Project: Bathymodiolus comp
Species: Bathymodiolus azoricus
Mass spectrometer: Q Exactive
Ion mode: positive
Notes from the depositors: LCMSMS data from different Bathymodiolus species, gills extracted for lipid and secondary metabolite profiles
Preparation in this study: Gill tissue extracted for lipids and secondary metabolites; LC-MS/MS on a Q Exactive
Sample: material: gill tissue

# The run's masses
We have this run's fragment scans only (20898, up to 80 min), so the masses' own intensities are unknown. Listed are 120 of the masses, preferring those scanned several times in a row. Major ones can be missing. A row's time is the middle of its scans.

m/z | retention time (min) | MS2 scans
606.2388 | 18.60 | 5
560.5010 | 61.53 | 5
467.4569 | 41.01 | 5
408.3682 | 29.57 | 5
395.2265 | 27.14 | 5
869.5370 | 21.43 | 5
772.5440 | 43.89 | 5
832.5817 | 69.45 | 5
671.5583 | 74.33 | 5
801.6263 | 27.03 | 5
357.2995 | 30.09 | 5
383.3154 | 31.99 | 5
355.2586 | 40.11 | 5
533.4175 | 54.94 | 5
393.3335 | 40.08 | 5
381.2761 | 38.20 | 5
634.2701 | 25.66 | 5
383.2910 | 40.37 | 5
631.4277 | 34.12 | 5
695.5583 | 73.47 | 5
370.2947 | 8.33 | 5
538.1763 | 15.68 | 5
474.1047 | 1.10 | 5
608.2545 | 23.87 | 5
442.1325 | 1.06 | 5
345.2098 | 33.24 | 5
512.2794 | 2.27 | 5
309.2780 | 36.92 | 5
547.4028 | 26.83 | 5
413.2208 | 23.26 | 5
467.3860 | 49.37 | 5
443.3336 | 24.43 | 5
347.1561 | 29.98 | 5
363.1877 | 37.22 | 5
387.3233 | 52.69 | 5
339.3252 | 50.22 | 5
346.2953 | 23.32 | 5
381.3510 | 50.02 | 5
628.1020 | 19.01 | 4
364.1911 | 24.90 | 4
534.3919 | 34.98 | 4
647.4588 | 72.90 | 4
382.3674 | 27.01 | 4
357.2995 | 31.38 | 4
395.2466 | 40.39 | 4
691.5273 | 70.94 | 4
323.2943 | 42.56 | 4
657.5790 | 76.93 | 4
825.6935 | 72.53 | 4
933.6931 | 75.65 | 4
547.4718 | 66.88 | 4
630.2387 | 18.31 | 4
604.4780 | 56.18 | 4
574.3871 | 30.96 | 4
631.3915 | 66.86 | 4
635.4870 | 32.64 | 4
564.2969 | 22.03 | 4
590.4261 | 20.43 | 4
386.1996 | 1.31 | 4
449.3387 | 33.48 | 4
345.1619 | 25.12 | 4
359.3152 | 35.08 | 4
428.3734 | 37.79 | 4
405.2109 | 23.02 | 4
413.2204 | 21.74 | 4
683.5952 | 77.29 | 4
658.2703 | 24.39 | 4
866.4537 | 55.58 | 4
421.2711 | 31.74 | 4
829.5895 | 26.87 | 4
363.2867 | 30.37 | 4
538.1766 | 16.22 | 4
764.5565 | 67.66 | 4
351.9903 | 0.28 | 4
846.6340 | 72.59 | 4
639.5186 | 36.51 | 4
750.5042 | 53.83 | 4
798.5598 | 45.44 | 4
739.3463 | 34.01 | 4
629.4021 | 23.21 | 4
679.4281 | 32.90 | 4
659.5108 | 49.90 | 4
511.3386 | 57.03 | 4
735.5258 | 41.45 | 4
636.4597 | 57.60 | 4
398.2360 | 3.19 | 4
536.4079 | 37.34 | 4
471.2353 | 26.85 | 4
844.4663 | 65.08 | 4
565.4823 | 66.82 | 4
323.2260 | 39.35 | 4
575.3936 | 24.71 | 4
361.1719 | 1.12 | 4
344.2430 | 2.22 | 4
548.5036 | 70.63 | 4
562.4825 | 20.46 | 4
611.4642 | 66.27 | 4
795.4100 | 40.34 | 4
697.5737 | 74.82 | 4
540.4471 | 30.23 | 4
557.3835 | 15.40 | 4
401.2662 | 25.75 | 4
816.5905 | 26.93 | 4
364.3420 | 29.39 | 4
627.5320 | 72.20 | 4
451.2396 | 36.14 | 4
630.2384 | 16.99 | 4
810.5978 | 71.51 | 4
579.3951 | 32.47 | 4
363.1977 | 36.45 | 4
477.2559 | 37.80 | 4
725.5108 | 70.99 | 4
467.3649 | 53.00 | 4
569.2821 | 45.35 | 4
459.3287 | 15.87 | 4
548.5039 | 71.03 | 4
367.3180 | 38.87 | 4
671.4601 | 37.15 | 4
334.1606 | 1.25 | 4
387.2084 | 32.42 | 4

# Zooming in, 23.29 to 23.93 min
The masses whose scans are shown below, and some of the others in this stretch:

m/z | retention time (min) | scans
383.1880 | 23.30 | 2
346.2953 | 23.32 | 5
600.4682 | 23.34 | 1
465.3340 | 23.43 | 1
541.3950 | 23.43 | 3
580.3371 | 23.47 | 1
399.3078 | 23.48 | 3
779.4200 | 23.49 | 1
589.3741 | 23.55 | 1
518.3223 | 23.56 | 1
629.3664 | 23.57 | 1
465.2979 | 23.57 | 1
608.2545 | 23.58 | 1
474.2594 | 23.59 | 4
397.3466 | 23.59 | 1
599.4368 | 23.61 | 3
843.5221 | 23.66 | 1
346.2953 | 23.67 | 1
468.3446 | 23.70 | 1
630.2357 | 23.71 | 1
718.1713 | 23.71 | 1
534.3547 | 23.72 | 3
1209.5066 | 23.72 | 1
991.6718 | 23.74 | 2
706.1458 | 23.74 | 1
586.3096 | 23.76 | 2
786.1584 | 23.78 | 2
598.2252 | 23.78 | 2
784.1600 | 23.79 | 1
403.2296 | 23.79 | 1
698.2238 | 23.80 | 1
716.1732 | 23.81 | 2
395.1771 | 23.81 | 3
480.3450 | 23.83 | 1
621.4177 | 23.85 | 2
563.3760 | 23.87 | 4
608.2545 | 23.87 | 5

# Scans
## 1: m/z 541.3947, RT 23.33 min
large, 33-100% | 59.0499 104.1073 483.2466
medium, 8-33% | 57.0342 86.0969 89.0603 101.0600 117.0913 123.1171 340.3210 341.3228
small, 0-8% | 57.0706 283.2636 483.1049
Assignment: Tentatively PPG (9), CC(O)COC(C)COC(C)COC(C)COC(C)COC(C)COC(C)COC(C)COC(C)CO (C27H56O10, [M+H]+). Likely class: Organooxygen compounds.
Candidates for C27H56O10 [M+H]+, with the chance of each:
- PPG (9), CC(O)COC(C)COC(C)COC(C)COC(C)COC(C)COC(C)COC(C)COC(C)CO 0.62
- not listed 0.38

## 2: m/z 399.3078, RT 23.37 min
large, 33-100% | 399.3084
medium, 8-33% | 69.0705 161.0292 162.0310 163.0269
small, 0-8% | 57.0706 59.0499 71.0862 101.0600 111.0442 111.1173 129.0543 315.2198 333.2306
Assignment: Ion formula probably C21H44NaO5+. Another ion of the same compound would help confirm this.

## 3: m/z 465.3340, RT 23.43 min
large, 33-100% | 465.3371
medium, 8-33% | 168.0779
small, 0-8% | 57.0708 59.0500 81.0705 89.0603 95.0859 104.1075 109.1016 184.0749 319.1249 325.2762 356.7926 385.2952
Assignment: Fragments with one fitting formula: 109.1016 C8H13+, 104.1075 C5H14NO+, 89.0603 C4H9O2+, 81.0705 C6H9+, 59.0500 C3H7O+. Often a marker: 104.1075 (choline); isomers are possible. Formula: undetermined. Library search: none.

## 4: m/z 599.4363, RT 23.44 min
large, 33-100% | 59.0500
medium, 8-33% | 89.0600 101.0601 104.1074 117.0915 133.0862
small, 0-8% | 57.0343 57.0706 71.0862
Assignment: [M+H]+ of C30H62O11; a weak lead is CC(O)COC(C)COC(C)COC(C)COC(C)COCC(C)OCC(C)OCC(C)OCC(C)OCC(C)O or something close to it. Likely class: Organooxygen compounds.

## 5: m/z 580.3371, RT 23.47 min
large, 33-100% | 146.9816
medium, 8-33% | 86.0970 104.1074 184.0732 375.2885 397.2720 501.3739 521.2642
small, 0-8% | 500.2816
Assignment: Mass differences fit C3H9N to 521.2642. Tentatively the lipid LPC 21:4 (C29H52NO7P, [M+Na]+).

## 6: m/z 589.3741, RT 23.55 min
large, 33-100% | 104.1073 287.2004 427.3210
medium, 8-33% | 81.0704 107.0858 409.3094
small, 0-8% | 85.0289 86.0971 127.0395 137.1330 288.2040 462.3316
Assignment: Likely formula C34H52O8 ([M+H]+, ion C34H53O8+).

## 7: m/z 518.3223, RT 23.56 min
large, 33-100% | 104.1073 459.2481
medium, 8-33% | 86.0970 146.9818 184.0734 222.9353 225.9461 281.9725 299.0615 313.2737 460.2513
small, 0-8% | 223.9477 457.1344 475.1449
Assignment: Tentative: LPC 16:0 (C24H50NO7P, [M+Na]+). The spectrum gives chain length, not branching or attachment site. Class: lysophosphatidylcholine.

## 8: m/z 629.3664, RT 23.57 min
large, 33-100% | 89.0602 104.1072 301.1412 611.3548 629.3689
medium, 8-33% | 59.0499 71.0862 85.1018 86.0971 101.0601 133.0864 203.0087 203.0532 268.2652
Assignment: Fragments with one fitting formula: 133.0864 C6H13O3+, 104.1072 C5H14NO+, 89.0602 C4H9O2+, 86.0971 C5H12N+, 59.0499 C3H7O+. Often a marker: 133.0864 (polyethylene glycol unit), 104.1072 (choline), 89.0602 (polyethylene glycol unit); isomers are possible. Formula candidates: C31H53N2O11+, score 0.10. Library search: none.

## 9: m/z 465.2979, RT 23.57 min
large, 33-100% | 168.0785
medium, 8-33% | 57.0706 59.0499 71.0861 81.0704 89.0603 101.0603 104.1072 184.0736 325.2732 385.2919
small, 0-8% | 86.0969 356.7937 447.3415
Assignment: Fragments with one fitting formula: 104.1072 C5H14NO+, 89.0603 C4H9O2+, 71.0861 C5H11+, 59.0499 C3H7O+, 57.0706 C4H9+. Formula: undetermined. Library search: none.

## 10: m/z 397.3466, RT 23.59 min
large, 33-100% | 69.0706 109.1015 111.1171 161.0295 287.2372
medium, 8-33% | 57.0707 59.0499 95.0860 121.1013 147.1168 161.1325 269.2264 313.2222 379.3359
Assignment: The ion is C28H45O+. Likely class: Steroids and steroid derivatives.

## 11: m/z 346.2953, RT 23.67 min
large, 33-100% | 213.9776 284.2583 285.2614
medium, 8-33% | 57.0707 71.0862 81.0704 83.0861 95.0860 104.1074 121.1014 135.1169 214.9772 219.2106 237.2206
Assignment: The ion is C19H40NO4+. Likely class: Glycerolipids.

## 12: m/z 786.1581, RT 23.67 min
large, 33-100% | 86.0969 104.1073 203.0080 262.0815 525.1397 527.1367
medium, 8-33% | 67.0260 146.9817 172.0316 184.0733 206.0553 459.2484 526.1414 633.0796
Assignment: Fragments with one fitting formula: 104.1073 C5H14NO+, 86.0969 C5H12N+. Often a marker: 104.1073 (choline); isomers are possible. Formula: undetermined. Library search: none.

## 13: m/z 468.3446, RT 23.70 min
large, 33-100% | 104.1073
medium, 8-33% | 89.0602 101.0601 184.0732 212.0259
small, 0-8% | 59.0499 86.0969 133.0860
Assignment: Likely the lipid LPC O-15:0 (C23H50NO6P, [M+H]+).

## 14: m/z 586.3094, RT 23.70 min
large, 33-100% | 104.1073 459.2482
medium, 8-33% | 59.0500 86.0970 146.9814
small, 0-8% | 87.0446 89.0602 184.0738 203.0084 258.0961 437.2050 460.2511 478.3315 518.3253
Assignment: Fragments with one fitting formula: 104.1073 C5H14NO+, 89.0602 C4H9O2+, 86.0970 C5H12N+. Often a marker: 104.1073 (choline); isomers are possible. Formula: undetermined. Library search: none.

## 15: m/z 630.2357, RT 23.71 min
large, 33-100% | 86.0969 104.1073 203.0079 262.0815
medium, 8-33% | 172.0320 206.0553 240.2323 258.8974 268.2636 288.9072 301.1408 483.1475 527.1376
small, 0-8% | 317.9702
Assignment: Fragments with one fitting formula: 104.1073 C5H14NO+, 86.0969 C5H12N+. Often a marker: 104.1073 (choline); isomers are possible. Formula: undetermined. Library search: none.

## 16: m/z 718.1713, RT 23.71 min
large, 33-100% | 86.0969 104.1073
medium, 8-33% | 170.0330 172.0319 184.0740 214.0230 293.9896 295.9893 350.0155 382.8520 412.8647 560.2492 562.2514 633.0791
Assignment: Fragments with one fitting formula: 104.1073 C5H14NO+, 86.0969 C5H12N+. Often a marker: 104.1073 (choline); isomers are possible. Formula: undetermined. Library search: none.

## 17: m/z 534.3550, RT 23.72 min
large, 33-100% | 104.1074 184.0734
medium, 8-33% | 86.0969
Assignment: Fragments are those of a lysophosphatidylcholine. Mass fits LPC 19:2, C27H52NO7P, as [M+H]+.

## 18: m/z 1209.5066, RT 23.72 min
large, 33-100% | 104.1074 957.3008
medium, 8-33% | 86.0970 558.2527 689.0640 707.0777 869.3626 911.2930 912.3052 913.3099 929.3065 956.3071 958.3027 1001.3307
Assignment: Fragments with one fitting formula: 104.1074 C5H14NO+, 86.0970 C5H12N+. Often a marker: 104.1074 (choline), 86.0970 (leucine or isoleucine immonium); isomers are possible. Formula: undetermined. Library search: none.

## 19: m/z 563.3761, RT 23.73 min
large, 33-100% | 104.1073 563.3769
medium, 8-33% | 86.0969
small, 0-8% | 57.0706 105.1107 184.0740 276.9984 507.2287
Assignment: Fragments with one fitting formula: 104.1073 C5H14NO+, 86.0969 C5H12N+, 57.0706 C4H9+. Often a marker: 104.1073 (choline); isomers are possible. Formula: undetermined. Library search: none.

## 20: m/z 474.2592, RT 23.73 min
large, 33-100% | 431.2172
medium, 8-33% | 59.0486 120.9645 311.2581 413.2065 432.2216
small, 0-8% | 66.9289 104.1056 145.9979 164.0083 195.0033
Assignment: Tentatively the lipid LPE 16:1 (C21H42NO7P, [M+Na]+).

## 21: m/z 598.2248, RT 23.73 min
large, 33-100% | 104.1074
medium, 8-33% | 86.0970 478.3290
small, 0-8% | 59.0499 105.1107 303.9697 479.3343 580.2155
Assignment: Fragments with one fitting formula: 104.1074 C5H14NO+, 86.0970 C5H12N+, 59.0499 C3H7O+. Often a marker: 104.1074 (choline); isomers are possible. Formula candidates: C29H37NNaO11+, score 0.56. If right, neutral C29H37NO11, [M+Na]+. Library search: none.

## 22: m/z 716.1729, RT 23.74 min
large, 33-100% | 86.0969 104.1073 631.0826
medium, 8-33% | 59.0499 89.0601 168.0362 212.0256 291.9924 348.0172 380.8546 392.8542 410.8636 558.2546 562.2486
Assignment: Fragments with one fitting formula: 104.1073 C5H14NO+, 89.0601 C4H9O2+, 86.0969 C5H12N+, 59.0499 C3H7O+. Often a marker: 104.1073 (choline), 89.0601 (polyethylene glycol unit); isomers are possible. Formula: undetermined. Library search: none.

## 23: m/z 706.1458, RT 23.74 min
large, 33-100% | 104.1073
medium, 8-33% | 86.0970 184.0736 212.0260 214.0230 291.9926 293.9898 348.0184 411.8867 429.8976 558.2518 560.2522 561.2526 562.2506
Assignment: Fragments with one fitting formula: 104.1073 C5H14NO+, 86.0970 C5H12N+. Often a marker: 104.1073 (choline); isomers are possible. Formula: undetermined. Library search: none.

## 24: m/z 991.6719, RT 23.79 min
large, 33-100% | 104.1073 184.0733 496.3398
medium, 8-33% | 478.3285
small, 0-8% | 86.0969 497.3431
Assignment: The ion is C48H101N2O14P2+. Likely class: Glycerophospholipids.

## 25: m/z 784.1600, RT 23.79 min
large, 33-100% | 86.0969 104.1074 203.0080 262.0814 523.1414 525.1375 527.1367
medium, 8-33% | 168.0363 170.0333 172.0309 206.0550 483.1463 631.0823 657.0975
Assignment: Fragments with one fitting formula: 104.1074 C5H14NO+, 86.0969 C5H12N+. Often a marker: 104.1074 (choline); isomers are possible. Formula: undetermined. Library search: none.

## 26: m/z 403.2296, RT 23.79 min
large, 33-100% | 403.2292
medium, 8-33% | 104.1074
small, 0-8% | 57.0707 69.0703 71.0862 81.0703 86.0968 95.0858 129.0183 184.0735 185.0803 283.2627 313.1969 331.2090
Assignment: Fragments with one fitting formula: 104.1074 C5H14NO+, 95.0858 C7H11+, 86.0968 C5H12N+, 71.0862 C5H11+, 69.0703 C5H9+. Often a marker: 104.1074 (choline); isomers are possible. Formula: undetermined. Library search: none.

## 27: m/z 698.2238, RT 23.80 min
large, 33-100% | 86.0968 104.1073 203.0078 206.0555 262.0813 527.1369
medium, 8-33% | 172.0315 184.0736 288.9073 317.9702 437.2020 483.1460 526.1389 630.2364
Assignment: Fragments with one fitting formula: 104.1073 C5H14NO+, 86.0968 C5H12N+. Often a marker: 104.1073 (choline); isomers are possible. Formula: undetermined. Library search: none.

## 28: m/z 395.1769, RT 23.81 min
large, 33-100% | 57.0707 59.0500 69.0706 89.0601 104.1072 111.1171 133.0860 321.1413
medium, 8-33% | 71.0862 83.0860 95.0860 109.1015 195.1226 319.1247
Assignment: Fragments with one fitting formula: 111.1171 C8H15+, 89.0601 C4H9O2+, 69.0706 C5H9+, 59.0500 C3H7O+, 57.0707 C4H9+. Often a marker: 89.0601 (polyethylene glycol unit); isomers are possible. Formula candidates: C14H27N4O9+, score 0.36. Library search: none.

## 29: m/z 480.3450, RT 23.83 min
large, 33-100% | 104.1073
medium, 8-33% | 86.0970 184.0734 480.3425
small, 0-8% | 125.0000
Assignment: The ion is C24H51NO6P+. Likely class: Glycerophospholipids.

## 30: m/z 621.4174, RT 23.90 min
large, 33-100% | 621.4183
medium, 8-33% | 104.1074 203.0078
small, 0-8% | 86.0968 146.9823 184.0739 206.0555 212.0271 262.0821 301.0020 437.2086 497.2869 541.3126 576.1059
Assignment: Fragments with one fitting formula: 104.1074 C5H14NO+, 86.0968 C5H12N+. Often a marker: 104.1074 (choline); isomers are possible. Formula: undetermined. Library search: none.

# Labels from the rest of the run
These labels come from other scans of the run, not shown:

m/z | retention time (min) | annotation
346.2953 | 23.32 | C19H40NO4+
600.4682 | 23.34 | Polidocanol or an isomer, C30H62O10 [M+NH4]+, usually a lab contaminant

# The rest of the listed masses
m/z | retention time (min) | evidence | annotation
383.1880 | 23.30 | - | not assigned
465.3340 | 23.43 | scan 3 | not assigned
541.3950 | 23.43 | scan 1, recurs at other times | tentatively PPG (9), C27H56O10 [M+H]+, usually a lab contaminant (perhaps background, or a peak's tail)
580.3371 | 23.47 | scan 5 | tentatively LPC 21:4, C29H52NO7P [M+Na]+
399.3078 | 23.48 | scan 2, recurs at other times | tentatively C21H44NaO5+ (perhaps background, or a peak's tail)
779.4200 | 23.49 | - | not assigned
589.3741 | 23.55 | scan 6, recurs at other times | probably C34H52O8 [M+H]+ (perhaps background, or a peak's tail)
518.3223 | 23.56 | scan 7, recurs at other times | tentatively LPC 16:0 or an isomer, C24H50NO7P [M+Na]+ (perhaps background, or a peak's tail)
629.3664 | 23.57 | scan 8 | not assigned
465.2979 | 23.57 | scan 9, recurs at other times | not assigned (perhaps background, or a peak's tail)
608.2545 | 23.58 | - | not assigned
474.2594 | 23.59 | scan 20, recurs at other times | tentatively LPE 16:1, C21H42NO7P [M+Na]+ (perhaps background, or a peak's tail)
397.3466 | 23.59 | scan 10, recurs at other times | C28H45O+ (perhaps background, or a peak's tail)
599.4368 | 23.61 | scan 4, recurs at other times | tentatively CC(O)COC(C)COC(C)COC(C)COC(C)COCC(C)OCC(C)OCC(C)OCC(C)OCC(C)O or an isomer, C30H62O11 [M+H]+, usually a lab contaminant (perhaps background, or a peak's tail)
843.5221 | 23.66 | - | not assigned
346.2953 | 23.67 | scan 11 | C19H40NO4+
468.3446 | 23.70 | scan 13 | likely LPC O-15:0, C23H50NO6P [M+H]+
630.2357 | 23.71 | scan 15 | not assigned
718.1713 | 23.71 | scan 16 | not assigned
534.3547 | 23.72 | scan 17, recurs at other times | LPC 19:2, C27H52NO7P [M+H]+ (perhaps background, or a peak's tail)
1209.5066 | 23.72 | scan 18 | not assigned
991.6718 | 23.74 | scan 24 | C48H101N2O14P2+
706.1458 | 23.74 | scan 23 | not assigned
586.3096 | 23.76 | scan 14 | not assigned
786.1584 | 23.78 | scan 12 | not assigned
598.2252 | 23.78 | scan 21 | not assigned
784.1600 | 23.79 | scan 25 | not assigned
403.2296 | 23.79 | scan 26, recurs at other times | not assigned (perhaps background, or a peak's tail)
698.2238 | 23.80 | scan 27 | not assigned
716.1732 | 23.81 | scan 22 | not assigned
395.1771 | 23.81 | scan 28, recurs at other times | not assigned (perhaps background, or a peak's tail)
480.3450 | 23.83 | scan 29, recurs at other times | C24H51NO6P+ (perhaps background, or a peak's tail)
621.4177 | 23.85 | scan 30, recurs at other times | not assigned (perhaps background, or a peak's tail)
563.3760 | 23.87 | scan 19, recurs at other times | not assigned (perhaps background, or a peak's tail)
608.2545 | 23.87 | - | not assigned